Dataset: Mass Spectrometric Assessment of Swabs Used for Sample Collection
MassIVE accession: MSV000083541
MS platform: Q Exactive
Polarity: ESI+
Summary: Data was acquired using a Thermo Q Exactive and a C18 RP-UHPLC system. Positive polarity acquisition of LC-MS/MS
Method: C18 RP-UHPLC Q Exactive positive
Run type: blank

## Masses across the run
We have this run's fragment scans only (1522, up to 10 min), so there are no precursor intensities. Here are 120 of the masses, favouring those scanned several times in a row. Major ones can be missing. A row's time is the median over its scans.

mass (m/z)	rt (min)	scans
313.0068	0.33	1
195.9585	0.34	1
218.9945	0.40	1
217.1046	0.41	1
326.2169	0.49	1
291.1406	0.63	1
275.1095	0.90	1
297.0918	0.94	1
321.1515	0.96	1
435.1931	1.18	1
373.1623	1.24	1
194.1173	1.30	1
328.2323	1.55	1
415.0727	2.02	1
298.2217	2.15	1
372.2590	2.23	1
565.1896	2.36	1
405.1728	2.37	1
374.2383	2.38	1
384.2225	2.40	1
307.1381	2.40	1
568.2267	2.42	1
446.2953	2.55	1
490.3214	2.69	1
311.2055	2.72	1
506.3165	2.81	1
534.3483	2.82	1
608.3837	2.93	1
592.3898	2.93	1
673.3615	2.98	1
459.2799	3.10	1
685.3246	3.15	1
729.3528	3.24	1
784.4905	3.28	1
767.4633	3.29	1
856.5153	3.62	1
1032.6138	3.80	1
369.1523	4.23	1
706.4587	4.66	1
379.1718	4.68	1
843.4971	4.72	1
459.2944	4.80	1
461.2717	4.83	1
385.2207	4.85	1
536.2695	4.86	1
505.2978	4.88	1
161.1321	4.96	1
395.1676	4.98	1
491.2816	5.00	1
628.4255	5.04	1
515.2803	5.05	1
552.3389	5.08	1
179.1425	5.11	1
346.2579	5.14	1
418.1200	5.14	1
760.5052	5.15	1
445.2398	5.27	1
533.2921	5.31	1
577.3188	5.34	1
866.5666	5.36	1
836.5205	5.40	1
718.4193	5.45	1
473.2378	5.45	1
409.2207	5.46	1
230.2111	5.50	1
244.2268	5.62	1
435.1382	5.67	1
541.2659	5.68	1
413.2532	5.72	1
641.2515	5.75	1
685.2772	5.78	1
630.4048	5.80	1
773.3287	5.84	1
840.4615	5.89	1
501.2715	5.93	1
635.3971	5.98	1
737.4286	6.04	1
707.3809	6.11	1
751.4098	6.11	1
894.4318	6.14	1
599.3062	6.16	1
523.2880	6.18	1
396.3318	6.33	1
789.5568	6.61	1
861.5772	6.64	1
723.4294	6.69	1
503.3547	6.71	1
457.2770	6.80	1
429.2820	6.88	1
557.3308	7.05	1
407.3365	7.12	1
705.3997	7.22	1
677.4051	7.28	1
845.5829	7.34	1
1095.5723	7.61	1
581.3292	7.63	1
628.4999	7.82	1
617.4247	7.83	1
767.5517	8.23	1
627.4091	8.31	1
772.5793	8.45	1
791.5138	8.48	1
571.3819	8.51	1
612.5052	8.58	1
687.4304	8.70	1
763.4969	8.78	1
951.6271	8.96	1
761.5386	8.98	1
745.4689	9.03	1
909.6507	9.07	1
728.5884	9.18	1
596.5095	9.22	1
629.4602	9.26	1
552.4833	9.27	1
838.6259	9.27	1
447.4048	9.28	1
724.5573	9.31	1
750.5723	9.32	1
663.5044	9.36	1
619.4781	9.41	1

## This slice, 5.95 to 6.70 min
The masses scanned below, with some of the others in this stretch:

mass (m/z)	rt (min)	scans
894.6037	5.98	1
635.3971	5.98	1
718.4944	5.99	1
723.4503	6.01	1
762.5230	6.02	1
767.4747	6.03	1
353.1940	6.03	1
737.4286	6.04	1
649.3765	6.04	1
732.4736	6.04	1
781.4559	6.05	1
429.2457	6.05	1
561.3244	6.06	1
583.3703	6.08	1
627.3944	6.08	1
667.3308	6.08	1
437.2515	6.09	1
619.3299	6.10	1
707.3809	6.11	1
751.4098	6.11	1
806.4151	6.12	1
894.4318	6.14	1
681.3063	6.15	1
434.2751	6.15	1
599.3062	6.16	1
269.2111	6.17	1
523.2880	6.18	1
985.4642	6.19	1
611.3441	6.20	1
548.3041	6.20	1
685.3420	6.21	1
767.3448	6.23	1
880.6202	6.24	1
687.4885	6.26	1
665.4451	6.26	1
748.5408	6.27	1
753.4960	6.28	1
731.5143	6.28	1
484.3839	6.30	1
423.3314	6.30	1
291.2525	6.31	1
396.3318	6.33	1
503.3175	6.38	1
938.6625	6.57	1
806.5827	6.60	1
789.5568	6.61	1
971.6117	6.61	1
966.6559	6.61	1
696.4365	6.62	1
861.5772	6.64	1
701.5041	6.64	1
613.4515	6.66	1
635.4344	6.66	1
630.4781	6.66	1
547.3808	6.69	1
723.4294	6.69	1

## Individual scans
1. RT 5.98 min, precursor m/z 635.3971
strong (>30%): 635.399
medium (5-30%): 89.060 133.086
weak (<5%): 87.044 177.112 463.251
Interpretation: Small ions: 89.060 C4H9O2+, 87.044 C4H7O2+. Candidate ion formulas, none certain: C30H60NaO12+ 0.18.

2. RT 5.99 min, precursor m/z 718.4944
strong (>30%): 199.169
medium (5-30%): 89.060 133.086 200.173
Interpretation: [M+NH4]+ of C34H68O14; best candidate, uncertain: CCCCCCCCCC(=O)OCCOCCOCCOCCOCCOCCOCCOCCOCCOCCOCCOCCO.
Assigned peaks:
89.060: C4H9O2+
199.169: C12H23O2+
Possible structures for C34H68O14 [M+NH4]+ (probability):
CCCCCCCCCC(=O)OCCOCCOCCOCCOCCOCCOCCOCCOCCOCCOCCOCCO, p=62%
not listed, p=38%

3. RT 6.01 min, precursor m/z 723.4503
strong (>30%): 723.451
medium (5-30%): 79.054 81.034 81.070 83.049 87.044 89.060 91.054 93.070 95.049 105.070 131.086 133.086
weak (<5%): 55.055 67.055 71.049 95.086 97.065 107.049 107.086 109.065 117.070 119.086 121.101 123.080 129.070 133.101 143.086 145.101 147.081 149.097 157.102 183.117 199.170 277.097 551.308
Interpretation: Comes out with scan 2, and together they fit one molecule, C34H68O14, as [M+NH4]+ there and [M+Na]+ here. [M+Na]+ of C34H68O14; best candidate, uncertain: CCCCCCCCCC(=O)OCCOCCOCCOCCOCCOCCOCCOCCOCCOCCOCCOCCO. Another ion of the same compound would help confirm this.
Assigned peaks:
55.055: C4H7+
67.055: C5H7+
71.049: C4H7O+
79.054: C6H7+
81.034: C5H5O+
81.070: C6H9+
83.049: C5H7O+
87.044: C4H7O2+
89.060: C4H9O2+
91.054: C7H7+
93.070: C7H9+
95.049: C6H7O+
95.086: C7H11+
97.065: C6H9O+
105.070: C8H9+
107.049: C7H7O+
107.086: C8H11+
109.065: C7H9O+
117.070: C9H9+
119.086: C9H11+
121.101: C9H13+
123.080: C8H11O+
129.070: C10H9+
143.086: C11H11+
145.101: C11H13+
147.081: C10H11O+
149.097: C10H13O+
157.102: C12H13+
183.117: C14H15+
199.170: C12H23O2+
723.451: C34H68NaO14+ (precursor)

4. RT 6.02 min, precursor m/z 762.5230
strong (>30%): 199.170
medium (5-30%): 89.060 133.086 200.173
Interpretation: Likely CCCCCCCCCC(=O)OCCOCCOCCOCCOCCOCCOCCOCCOCCOCCOCCOCCOCCO (C36H72O15, [M+NH4]+).
Assigned peaks:
89.060: C4H9O2+ (*CCOCCO)
199.170: C12H23O2+ (*CCOC(=O)CCCCCCCCC)
Possible structures for C36H72O15 [M+NH4]+ (probability):
CCCCCCCCCC(=O)OCCOCCOCCOCCOCCOCCOCCOCCOCCOCCOCCOCCOCCO, p=71%
not listed, p=29%

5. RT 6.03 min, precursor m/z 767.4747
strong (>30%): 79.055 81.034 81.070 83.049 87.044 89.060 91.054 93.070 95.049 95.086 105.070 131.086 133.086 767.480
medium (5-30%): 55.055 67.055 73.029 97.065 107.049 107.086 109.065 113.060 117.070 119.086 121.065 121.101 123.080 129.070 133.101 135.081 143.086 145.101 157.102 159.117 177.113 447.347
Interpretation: Likely formula C36H72O15 ([M+Na]+, ion C36H72NaO15+). Another ion of the same compound would help confirm this.
Assigned peaks:
55.055: C4H7+
67.055: C5H7+
73.029: C3H5O2+
79.055: C6H7+
81.034: C5H5O+
81.070: C6H9+
83.049: C5H7O+
87.044: C4H7O2+
89.060: C4H9O2+
91.054: C7H7+
93.070: C7H9+
95.049: C6H7O+
95.086: C7H11+
97.065: C6H9O+
105.070: C8H9+
107.049: C7H7O+
107.086: C8H11+
109.065: C7H9O+
113.060: C6H9O2+
117.070: C9H9+
119.086: C9H11+
121.065: C8H9O+
121.101: C9H13+
123.080: C8H11O+
129.070: C10H9+
135.081: C9H11O+
143.086: C11H11+
145.101: C11H13+
157.102: C12H13+
159.117: C12H15+
767.480: C36H72NaO15+ (precursor)

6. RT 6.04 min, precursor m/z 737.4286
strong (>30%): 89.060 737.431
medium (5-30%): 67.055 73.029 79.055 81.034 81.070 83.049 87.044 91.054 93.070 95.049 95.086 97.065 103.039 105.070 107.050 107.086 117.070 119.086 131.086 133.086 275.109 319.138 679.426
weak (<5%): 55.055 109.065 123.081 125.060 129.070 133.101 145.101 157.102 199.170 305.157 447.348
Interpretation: [M+Na]+ of C34H66O15; best candidate, uncertain: CCCCCCCCCC(=O)OCCOCCOCCOCCOCCOCCOCCOCCOCCOCCOCCOCC(=O)O.
Assigned peaks:
55.055: C4H7+
67.055: C5H7+
73.029: C3H5O2+
79.055: C6H7+
81.034: C5H5O+
81.070: C6H9+
83.049: C5H7O+
87.044: C4H7O2+
89.060: C4H9O2+
91.054: C7H7+
93.070: C7H9+
95.049: C6H7O+
95.086: C7H11+
97.065: C6H9O+
103.039: C4H7O3+
105.070: C8H9+
107.050: C7H7O+
107.086: C8H11+
109.065: C7H9O+
117.070: C9H9+
119.086: C9H11+
123.081: C8H11O+
125.060: C7H9O2+
129.070: C10H9+
145.101: C11H13+
157.102: C12H13+
199.170: C12H23O2+
275.109: C10H20NaO7+
305.157: C12H26NaO7+
737.431: C34H66NaO15+ (precursor)
Possible structures for C34H66O15 [M+Na]+ (probability):
CCCCCCCCCC(=O)OCCOCCOCCOCCOCCOCCOCCOCCOCCOCCOCCOCC(=O)O, p=57%
not listed, p=43%

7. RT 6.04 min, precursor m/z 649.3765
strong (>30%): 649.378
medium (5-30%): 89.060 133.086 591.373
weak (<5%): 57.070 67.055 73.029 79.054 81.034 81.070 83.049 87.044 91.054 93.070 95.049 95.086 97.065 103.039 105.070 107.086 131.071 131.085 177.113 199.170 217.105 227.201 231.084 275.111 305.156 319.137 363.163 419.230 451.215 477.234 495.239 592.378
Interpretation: [M+Na]+ of C30H58O13; best candidate, uncertain: CCCCCCCCCC(=O)OCCOCCOCCOCCOCCOCCOCCOCCOCCOCC(=O)O.
Assigned peaks:
57.070: C4H9+
67.055: C5H7+
73.029: C3H5O2+
79.054: C6H7+
81.034: C5H5O+
81.070: C6H9+
83.049: C5H7O+
87.044: C4H7O2+
89.060: C4H9O2+
91.054: C7H7+
93.070: C7H9+
95.049: C6H7O+
95.086: C7H11+
97.065: C6H9O+
103.039: C4H7O3+
105.070: C8H9+
107.086: C8H11+
131.071: C6H11O3+
199.170: C12H23O2+
217.105: C8H18NaO5+
227.201: C14H27O2+
231.084: C8H16NaO6+
275.111: C10H20NaO7+
305.156: C12H26NaO7+
319.137: C12H24NaO8+
363.163: C14H28NaO9+
419.230: C20H35O9+
451.215: C18H36NaO11+ (loss of C12H22O2)
649.378: C30H58NaO13+ (precursor)
Possible structures for C30H58O13 [M+Na]+ (probability):
CCCCCCCCCC(=O)OCCOCCOCCOCCOCCOCCOCCOCCOCCOCC(=O)O, p=69%
not listed, p=31%

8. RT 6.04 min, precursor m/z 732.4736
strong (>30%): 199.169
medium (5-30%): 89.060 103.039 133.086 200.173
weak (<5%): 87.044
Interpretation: Elutes with scan 6, and the two masses fit one molecule, C34H66O15, as [M+Na]+ there and [M+NH4]+ here. [M+NH4]+ of C34H66O15; best candidate, uncertain: CCCCCCCCCC(=O)OCCOCCOCCOCCOCCOCCOCCOCCOCCOCCOCCOCC(=O)O.
Assigned peaks:
87.044: C4H7O2+
89.060: C4H9O2+
103.039: C4H7O3+
199.169: C12H23O2+
Possible structures for C34H66O15 [M+NH4]+ (probability):
CCCCCCCCCC(=O)OCCOCCOCCOCCOCCOCCOCCOCCOCCOCCOCCOCC(=O)O, p=56%
CCCCCCCCCC(=O)OCCOC(=O)COCCOCCOCCOCCOCCOCCOCCOCCOCCOCCO (in silico), p=5%
not listed, p=39%

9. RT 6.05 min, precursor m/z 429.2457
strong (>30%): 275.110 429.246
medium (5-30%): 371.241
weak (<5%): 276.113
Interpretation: Likely CCCCCCCCCC(=O)OCCOCCOCCOCCOCC(=O)O (C20H38O8, [M+Na]+).
Assigned peaks:
275.110: C10H20NaO7+ (loss of C10H18O)
371.241: C18H36NaO6+ (loss of C2H2O2)
429.246: C20H38NaO8+ (precursor)
Possible structures for C20H38O8 [M+Na]+ (probability):
CCCCCCCCCC(=O)OCCOCCOCCOCCOCC(=O)O, p=72%
not listed, p=28%

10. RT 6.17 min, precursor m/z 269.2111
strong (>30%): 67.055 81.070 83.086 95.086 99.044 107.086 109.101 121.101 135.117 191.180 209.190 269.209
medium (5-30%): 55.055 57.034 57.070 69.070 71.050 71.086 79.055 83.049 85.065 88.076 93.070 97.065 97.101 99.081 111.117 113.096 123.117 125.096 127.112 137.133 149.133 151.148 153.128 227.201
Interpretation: Ion formula C16H29O3+; adduct and structure open.
Assigned peaks:
55.055: C4H7+
57.034: C3H5O+
57.070: C4H9+
67.055: C5H7+
69.070: C5H9+
71.050: C4H7O+ (loss of C12H22O2)
71.086: C5H11+ (loss of C11H18O3)
79.055: C6H7+ (loss of C10H22O3)
81.070: C6H9+ (loss of C10H20O3)
83.049: C5H7O+ (loss of C11H22O2)
83.086: C6H11+ (loss of C10H18O3)
85.065: C5H9O+ (loss of C11H20O2)
93.070: C7H9+ (loss of C9H20O3)
95.086: C7H11+ (loss of C9H18O3)
97.065: C6H9O+ (loss of C10H20O2)
97.101: C7H13+ (loss of C9H16O3)
99.044: C5H7O2+ (loss of C11H22O)
99.081: C6H11O+ (loss of C10H18O2)
107.086: C8H11+ (loss of C8H18O3)
109.101: C8H13+ (loss of C8H16O3)
111.117: C8H15+ (loss of C8H14O3)
113.096: C7H13O+ (loss of C9H16O2)
121.101: C9H13+ (loss of C7H16O3)
123.117: C9H15+ (loss of C7H14O3)
125.096: C8H13O+ (loss of C8H16O2)
127.112: C8H15O+ (loss of C8H14O2)
135.117: C10H15+ (loss of C6H14O3)
137.133: C10H17+ (loss of C6H12O3)
149.133: C11H17+ (loss of C5H12O3)
151.148: C11H19+ (loss of C5H10O3)
153.128: C10H17O+ (loss of C6H12O2)
191.180: C14H23+ (loss of C2H6O3)
209.190: C14H25O+ (loss of C2H4O2)
227.201: C14H27O2+ (loss of C2H2O)
269.209: C16H29O3+ (precursor)

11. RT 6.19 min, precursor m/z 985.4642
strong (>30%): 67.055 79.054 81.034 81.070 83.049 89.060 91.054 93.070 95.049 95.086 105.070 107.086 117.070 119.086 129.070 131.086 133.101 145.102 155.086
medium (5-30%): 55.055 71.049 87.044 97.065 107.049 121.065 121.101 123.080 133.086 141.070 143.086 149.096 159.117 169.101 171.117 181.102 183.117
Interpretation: Small ions: 171.117 C13H15+, 169.101 C13H13+, 159.117 C12H15+, 155.086 C12H11+, 149.096 C10H13O+, 145.102 C11H13+, 143.086 C11H11+, 141.070 C11H9+, 129.070 C10H9+, 121.101 C9H13+, 121.065 C8H9O+, 119.086 C9H11+, 117.070 C9H9+, 107.086 C8H11+, 107.049 C7H7O+, 105.070 C8H9+, 97.065 C6H9O+, 95.086 C7H11+, 95.049 C6H7O+, 93.070 C7H9+, 91.054 C7H7+, 89.060 C4H9O2+, 87.044 C4H7O2+, 83.049 C5H7O+, 81.070 C6H9+, 81.034 C5H5O+, 79.054 C6H7+, 71.049 C4H7O+, 67.055 C5H7+, 55.055 C4H7+.

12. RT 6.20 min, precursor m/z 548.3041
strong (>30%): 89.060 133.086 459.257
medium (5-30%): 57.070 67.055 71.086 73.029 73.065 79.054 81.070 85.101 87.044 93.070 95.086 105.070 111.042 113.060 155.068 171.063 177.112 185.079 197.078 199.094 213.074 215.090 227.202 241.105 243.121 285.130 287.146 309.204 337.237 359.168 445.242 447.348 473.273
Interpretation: Ion formula probably C24H47NNaO11+. Another ion of the same compound would help confirm this.
Assigned peaks:
57.070: C4H9+
67.055: C5H7+
71.086: C5H11+
73.029: C3H5O2+
73.065: C4H9O+
79.054: C6H7+
81.070: C6H9+
85.101: C6H13+
87.044: C4H7O2+
89.060: C4H9O2+
93.070: C7H9+
95.086: C7H11+
105.070: C8H9+
111.042: C4H8NaO2+
113.060: C6H9O2+
155.068: C6H12NaO3+
171.063: C6H12NaO4+
185.079: C7H14NaO4+
197.078: C8H14NaO4+
199.094: C8H16NaO4+
213.074: C8H14NaO5+
215.090: C8H16NaO5+
227.202: C14H27O2+
241.105: C10H18NaO5+
243.121: C10H20NaO5+
285.130: C12H22NaO6+
287.146: C12H24NaO6+
309.204: C16H30NaO4+
359.168: C15H28NaO8+ (loss of C9H19NO3)
473.273: C22H42NaO9+ (loss of C2H5NO2)

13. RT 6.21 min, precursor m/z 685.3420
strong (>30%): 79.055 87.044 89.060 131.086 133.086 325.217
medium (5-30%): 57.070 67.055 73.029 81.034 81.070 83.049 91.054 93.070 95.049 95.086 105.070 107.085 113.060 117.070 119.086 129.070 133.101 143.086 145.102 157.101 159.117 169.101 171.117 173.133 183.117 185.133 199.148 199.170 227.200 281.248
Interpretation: Ion formula probably C34H53O14+.
Assigned peaks:
57.070: C4H9+
67.055: C5H7+
73.029: C3H5O2+
79.055: C6H7+
81.034: C5H5O+
81.070: C6H9+
83.049: C5H7O+
87.044: C4H7O2+
89.060: C4H9O2+
91.054: C7H7+
93.070: C7H9+
95.049: C6H7O+
95.086: C7H11+
105.070: C8H9+
107.085: C8H11+
113.060: C6H9O2+
117.070: C9H9+
119.086: C9H11+
129.070: C10H9+
143.086: C11H11+
145.102: C11H13+
157.101: C12H13+
159.117: C12H15+
169.101: C13H13+
171.117: C13H15+
173.133: C13H17+
183.117: C14H15+
185.133: C14H17+
199.148: C15H19+
199.170: C12H23O2+
227.200: C14H27O2+
281.248: C18H33O2+
325.217: C22H29O2+

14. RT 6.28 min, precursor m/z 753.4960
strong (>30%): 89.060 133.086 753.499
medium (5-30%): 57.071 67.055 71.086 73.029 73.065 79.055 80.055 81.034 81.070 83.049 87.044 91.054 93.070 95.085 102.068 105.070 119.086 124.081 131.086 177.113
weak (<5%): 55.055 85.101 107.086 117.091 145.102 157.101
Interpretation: Tentatively CCCCCCCCCCOCCOCCOCCOCCOCCOCCOCCOCCOCCOCCOCCOCCOCCO or a related isomer (C36H74O14, [M+Na]+). Class: Organooxygen compounds. Another ion of the same compound would help confirm this.
Assigned peaks:
55.055: C4H7+
57.071: C4H9+
67.055: C5H7+
71.086: C5H11+
73.029: C3H5O2+
73.065: C4H9O+
79.055: C6H7+
81.034: C5H5O+
81.070: C6H9+
83.049: C5H7O+
85.101: C6H13+
87.044: C4H7O2+
89.060: C4H9O2+
91.054: C7H7+
93.070: C7H9+
95.085: C7H11+
105.070: C8H9+
107.086: C8H11+
117.091: C6H13O2+
119.086: C9H11+
145.102: C11H13+
157.101: C12H13+
753.499: C36H74NaO14+ (precursor)

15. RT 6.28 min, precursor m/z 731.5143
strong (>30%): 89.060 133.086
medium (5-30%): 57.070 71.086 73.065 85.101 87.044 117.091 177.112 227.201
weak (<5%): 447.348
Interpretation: Appears at about the same time as scan 14, and the two masses fit one molecule, C36H74O14, as [M+Na]+ there and [M+H]+ here. The ion is then C36H75O14+.
Assigned peaks:
57.070: C4H9+
71.086: C5H11+
73.065: C4H9O+
85.101: C6H13+
87.044: C4H7O2+
89.060: C4H9O2+
117.091: C6H13O2+
227.201: C14H27O2+
Possible structures for C36H74O14 [M+H]+ (probability):
CCCCCCCCCCOCCOCCOCCOCCOCCOCCOCCOCCOCCOCCOCCOCCOCCO, p=48%
not listed, p=52%

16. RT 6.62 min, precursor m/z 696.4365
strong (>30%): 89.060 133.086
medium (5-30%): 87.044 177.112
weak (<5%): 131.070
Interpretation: [M+NH4]+ of C30H62O16: HO-PEG15-OH, OCCOCCOCCOCCOCCOCCOCCOCCOCCOCCOCCOCCOCCOCCOCCO, or an isomer much like it. Class: Organooxygen compounds.
Assigned peaks:
87.044: C4H7O2+
89.060: C4H9O2+
131.070: C6H11O3+
Possible structures for C30H62O16 [M+NH4]+ (probability):
HO-PEG15-OH, OCCOCCOCCOCCOCCOCCOCCOCCOCCOCCOCCOCCOCCOCCOCCO, p=45%
not listed, p=55%

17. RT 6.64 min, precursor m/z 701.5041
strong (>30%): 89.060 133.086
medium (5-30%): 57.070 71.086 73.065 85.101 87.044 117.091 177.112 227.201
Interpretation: Ion formula C35H73O13+; adduct and structure open.
Assigned peaks:
57.070: C4H9+
71.086: C5H11+
73.065: C4H9O+
85.101: C6H13+
87.044: C4H7O2+
89.060: C4H9O2+
117.091: C6H13O2+
227.201: C14H27O2+

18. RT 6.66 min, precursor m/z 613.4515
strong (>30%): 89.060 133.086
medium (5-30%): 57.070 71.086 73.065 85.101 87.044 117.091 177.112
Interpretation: Ion formula C31H65O11+; adduct and structure open. Class: Organooxygen compounds.
Assigned peaks:
57.070: C4H9+
71.086: C5H11+
73.065: C4H9O+
85.101: C6H13+
87.044: C4H7O2+
89.060: C4H9O2+
117.091: C6H13O2+

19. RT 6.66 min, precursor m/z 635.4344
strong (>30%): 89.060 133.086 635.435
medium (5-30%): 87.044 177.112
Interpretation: Likely formula C31H64O11 ([M+Na]+, ion C31H64NaO11+). Another ion of the same compound would help confirm this.
Assigned peaks:
87.044: C4H7O2+
89.060: C4H9O2+
635.435: C31H64NaO11+ (precursor)

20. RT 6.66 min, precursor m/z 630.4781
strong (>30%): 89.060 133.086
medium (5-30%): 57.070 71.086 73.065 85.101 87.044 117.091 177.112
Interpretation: Comes out with scan 19, and together they fit one molecule, C31H64O11, as [M+Na]+ there and [M+NH4]+ here. Tentatively CCCCCCCCCCCOCCOCCOCCOCCOCCOCCOCCOCCOCCOCCO or a related isomer (C31H64O11, [M+NH4]+).
Assigned peaks:
57.070: C4H9+
71.086: C5H11+
73.065: C4H9O+
85.101: C6H13+
87.044: C4H7O2+
89.060: C4H9O2+
117.091: C6H13O2+

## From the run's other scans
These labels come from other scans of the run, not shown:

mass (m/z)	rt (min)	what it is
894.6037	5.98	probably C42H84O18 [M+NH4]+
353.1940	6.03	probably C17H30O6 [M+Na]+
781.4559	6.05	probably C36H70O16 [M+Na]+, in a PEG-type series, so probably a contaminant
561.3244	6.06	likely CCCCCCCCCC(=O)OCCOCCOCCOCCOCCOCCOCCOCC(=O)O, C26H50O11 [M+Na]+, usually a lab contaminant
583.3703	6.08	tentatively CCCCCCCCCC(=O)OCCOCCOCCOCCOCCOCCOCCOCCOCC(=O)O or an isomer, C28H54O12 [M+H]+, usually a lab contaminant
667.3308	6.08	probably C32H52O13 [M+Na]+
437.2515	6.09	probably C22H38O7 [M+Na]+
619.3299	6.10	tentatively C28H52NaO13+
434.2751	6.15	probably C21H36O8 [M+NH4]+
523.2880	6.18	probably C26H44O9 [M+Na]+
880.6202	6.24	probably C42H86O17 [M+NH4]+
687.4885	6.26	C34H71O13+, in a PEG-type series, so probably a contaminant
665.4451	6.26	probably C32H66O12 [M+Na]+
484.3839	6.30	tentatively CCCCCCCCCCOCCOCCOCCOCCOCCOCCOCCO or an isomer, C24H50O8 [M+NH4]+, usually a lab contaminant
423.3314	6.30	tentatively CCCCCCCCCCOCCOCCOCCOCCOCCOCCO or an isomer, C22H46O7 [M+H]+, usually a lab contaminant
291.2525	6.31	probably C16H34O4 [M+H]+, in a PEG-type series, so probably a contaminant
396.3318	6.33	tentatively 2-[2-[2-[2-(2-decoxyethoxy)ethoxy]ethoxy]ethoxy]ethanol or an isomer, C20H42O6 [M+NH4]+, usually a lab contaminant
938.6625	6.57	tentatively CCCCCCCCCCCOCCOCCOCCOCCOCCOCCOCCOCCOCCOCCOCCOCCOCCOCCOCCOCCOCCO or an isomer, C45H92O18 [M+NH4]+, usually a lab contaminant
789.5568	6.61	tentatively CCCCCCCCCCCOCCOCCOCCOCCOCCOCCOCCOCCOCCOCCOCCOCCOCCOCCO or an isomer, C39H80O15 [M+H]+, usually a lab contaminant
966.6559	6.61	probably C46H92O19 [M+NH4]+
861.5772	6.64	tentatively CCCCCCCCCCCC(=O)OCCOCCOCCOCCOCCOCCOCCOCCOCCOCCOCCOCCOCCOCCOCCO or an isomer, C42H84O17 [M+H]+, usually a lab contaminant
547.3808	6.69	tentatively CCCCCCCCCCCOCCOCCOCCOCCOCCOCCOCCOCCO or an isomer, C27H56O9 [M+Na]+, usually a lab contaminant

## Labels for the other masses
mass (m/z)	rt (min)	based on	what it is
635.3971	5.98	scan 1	unassigned
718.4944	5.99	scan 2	tentatively CCCCCCCCCC(=O)OCCOCCOCCOCCOCCOCCOCCOCCOCCOCCOCCOCCO, C34H68O14 [M+NH4]+, usually a lab contaminant
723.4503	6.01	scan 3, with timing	probably [M+Na]+ of the molecule that gives 718.4944 (C34H68O14), usually a lab contaminant
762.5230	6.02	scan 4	likely CCCCCCCCCC(=O)OCCOCCOCCOCCOCCOCCOCCOCCOCCOCCOCCOCCOCCO, C36H72O15 [M+NH4]+, usually a lab contaminant
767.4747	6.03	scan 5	probably C36H72O15 [M+Na]+
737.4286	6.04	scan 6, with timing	probably [M+Na]+ of the molecule that gives 732.4736 (C34H66O15), usually a lab contaminant
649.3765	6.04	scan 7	tentatively CCCCCCCCCC(=O)OCCOCCOCCOCCOCCOCCOCCOCCOCCOCC(=O)O, C30H58O13 [M+Na]+, usually a lab contaminant
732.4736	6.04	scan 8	tentatively CCCCCCCCCC(=O)OCCOCCOCCOCCOCCOCCOCCOCCOCCOCCOCCOCC(=O)O, C34H66O15 [M+NH4]+, usually a lab contaminant
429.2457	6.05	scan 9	likely CCCCCCCCCC(=O)OCCOCCOCCOCCOCC(=O)O, C20H38O8 [M+Na]+, usually a lab contaminant
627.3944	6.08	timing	probably [M+H]+ of the molecule that gives 649.3765 (C30H58O13), usually a lab contaminant
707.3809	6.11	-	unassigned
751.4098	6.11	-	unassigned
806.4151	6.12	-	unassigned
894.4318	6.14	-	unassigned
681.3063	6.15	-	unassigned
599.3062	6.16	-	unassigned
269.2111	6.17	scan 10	C16H29O3+
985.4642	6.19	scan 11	unassigned
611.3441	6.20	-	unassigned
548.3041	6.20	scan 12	tentatively C24H47NNaO11+
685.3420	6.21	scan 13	tentatively C34H53O14+
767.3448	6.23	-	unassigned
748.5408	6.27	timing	probably [M+NH4]+ of the molecule that gives 753.4960 (C36H74O14), usually a lab contaminant
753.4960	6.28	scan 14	tentatively CCCCCCCCCCOCCOCCOCCOCCOCCOCCOCCOCCOCCOCCOCCOCCOCCO or an isomer, C36H74O14 [M+Na]+, usually a lab contaminant
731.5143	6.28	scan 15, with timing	probably [M+H]+ of the molecule that gives 753.4960 (C36H74O14), usually a lab contaminant
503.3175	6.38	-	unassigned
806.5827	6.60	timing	probably [M+NH4]+ of the molecule that gives 789.5568 (C39H80O15), usually a lab contaminant
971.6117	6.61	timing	probably [M+Na]+ of the molecule that gives 966.6559 (C46H92O19)
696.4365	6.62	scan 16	HO-PEG15-OH or an isomer, C30H62O16 [M+NH4]+, usually a lab contaminant
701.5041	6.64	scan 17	C35H73O13+, in a PEG-type series, so probably a contaminant
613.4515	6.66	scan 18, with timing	probably [M+H]+ of the molecule that gives 630.4781 (tentatively CCCCCCCCCCCOCCOCCOCCOCCOCCOCCOCCOCCOCCOCCO or an isomer), usually a lab contaminant
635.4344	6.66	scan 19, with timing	probably [M+Na]+ of the molecule that gives 630.4781 (tentatively CCCCCCCCCCCOCCOCCOCCOCCOCCOCCOCCOCCOCCOCCO or an isomer), usually a lab contaminant
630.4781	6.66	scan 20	tentatively CCCCCCCCCCCOCCOCCOCCOCCOCCOCCOCCOCCOCCOCCO or an isomer, C31H64O11 [M+NH4]+, usually a lab contaminant
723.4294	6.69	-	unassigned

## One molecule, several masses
- At 5.99 min, 2 masses probably come from one molecule, tentatively CCCCCCCCCC(=O)OCCOCCOCCOCCOCCOCCOCCOCCOCCOCCOCCOCCO (C34H68O14), usually a lab contaminant: 718.4944 [M+NH4]+ and 723.4503 [M+Na]+.
- At 6.04 min, 2 masses probably come from one molecule, tentatively CCCCCCCCCC(=O)OCCOCCOCCOCCOCCOCCOCCOCCOCCOCC(=O)O (C30H58O13), usually a lab contaminant: 649.3765 [M+Na]+ and 627.3944 [M+H]+.
- At 6.04 min, 2 masses probably come from one molecule, tentatively CCCCCCCCCC(=O)OCCOCCOCCOCCOCCOCCOCCOCCOCCOCCOCCOCC(=O)O (C34H66O15), usually a lab contaminant: 732.4736 [M+NH4]+ and 737.4286 [M+Na]+.
- At 6.28 min, 3 masses probably come from one molecule, tentatively CCCCCCCCCCOCCOCCOCCOCCOCCOCCOCCOCCOCCOCCOCCOCCOCCO or an isomer (C36H74O14), usually a lab contaminant: 753.4960 [M+Na]+, 731.5143 [M+H]+ and 748.5408 [M+NH4]+.
- At 6.61 min, 2 masses probably come from one molecule, tentatively CCCCCCCCCCCOCCOCCOCCOCCOCCOCCOCCOCCOCCOCCOCCOCCOCCOCCO or an isomer (C39H80O15), usually a lab contaminant: 789.5568 [M+H]+ and 806.5827 [M+NH4]+.
- At 6.61 min, 2 masses probably come from one molecule, C46H92O19: 966.6559 [M+NH4]+ and 971.6117 [M+Na]+.
- At 6.66 min, 3 masses probably come from one molecule, tentatively CCCCCCCCCCCOCCOCCOCCOCCOCCOCCOCCOCCOCCOCCO or an isomer (C31H64O11), usually a lab contaminant: 630.4781 [M+NH4]+, 613.4515 [M+H]+ and 635.4344 [M+Na]+.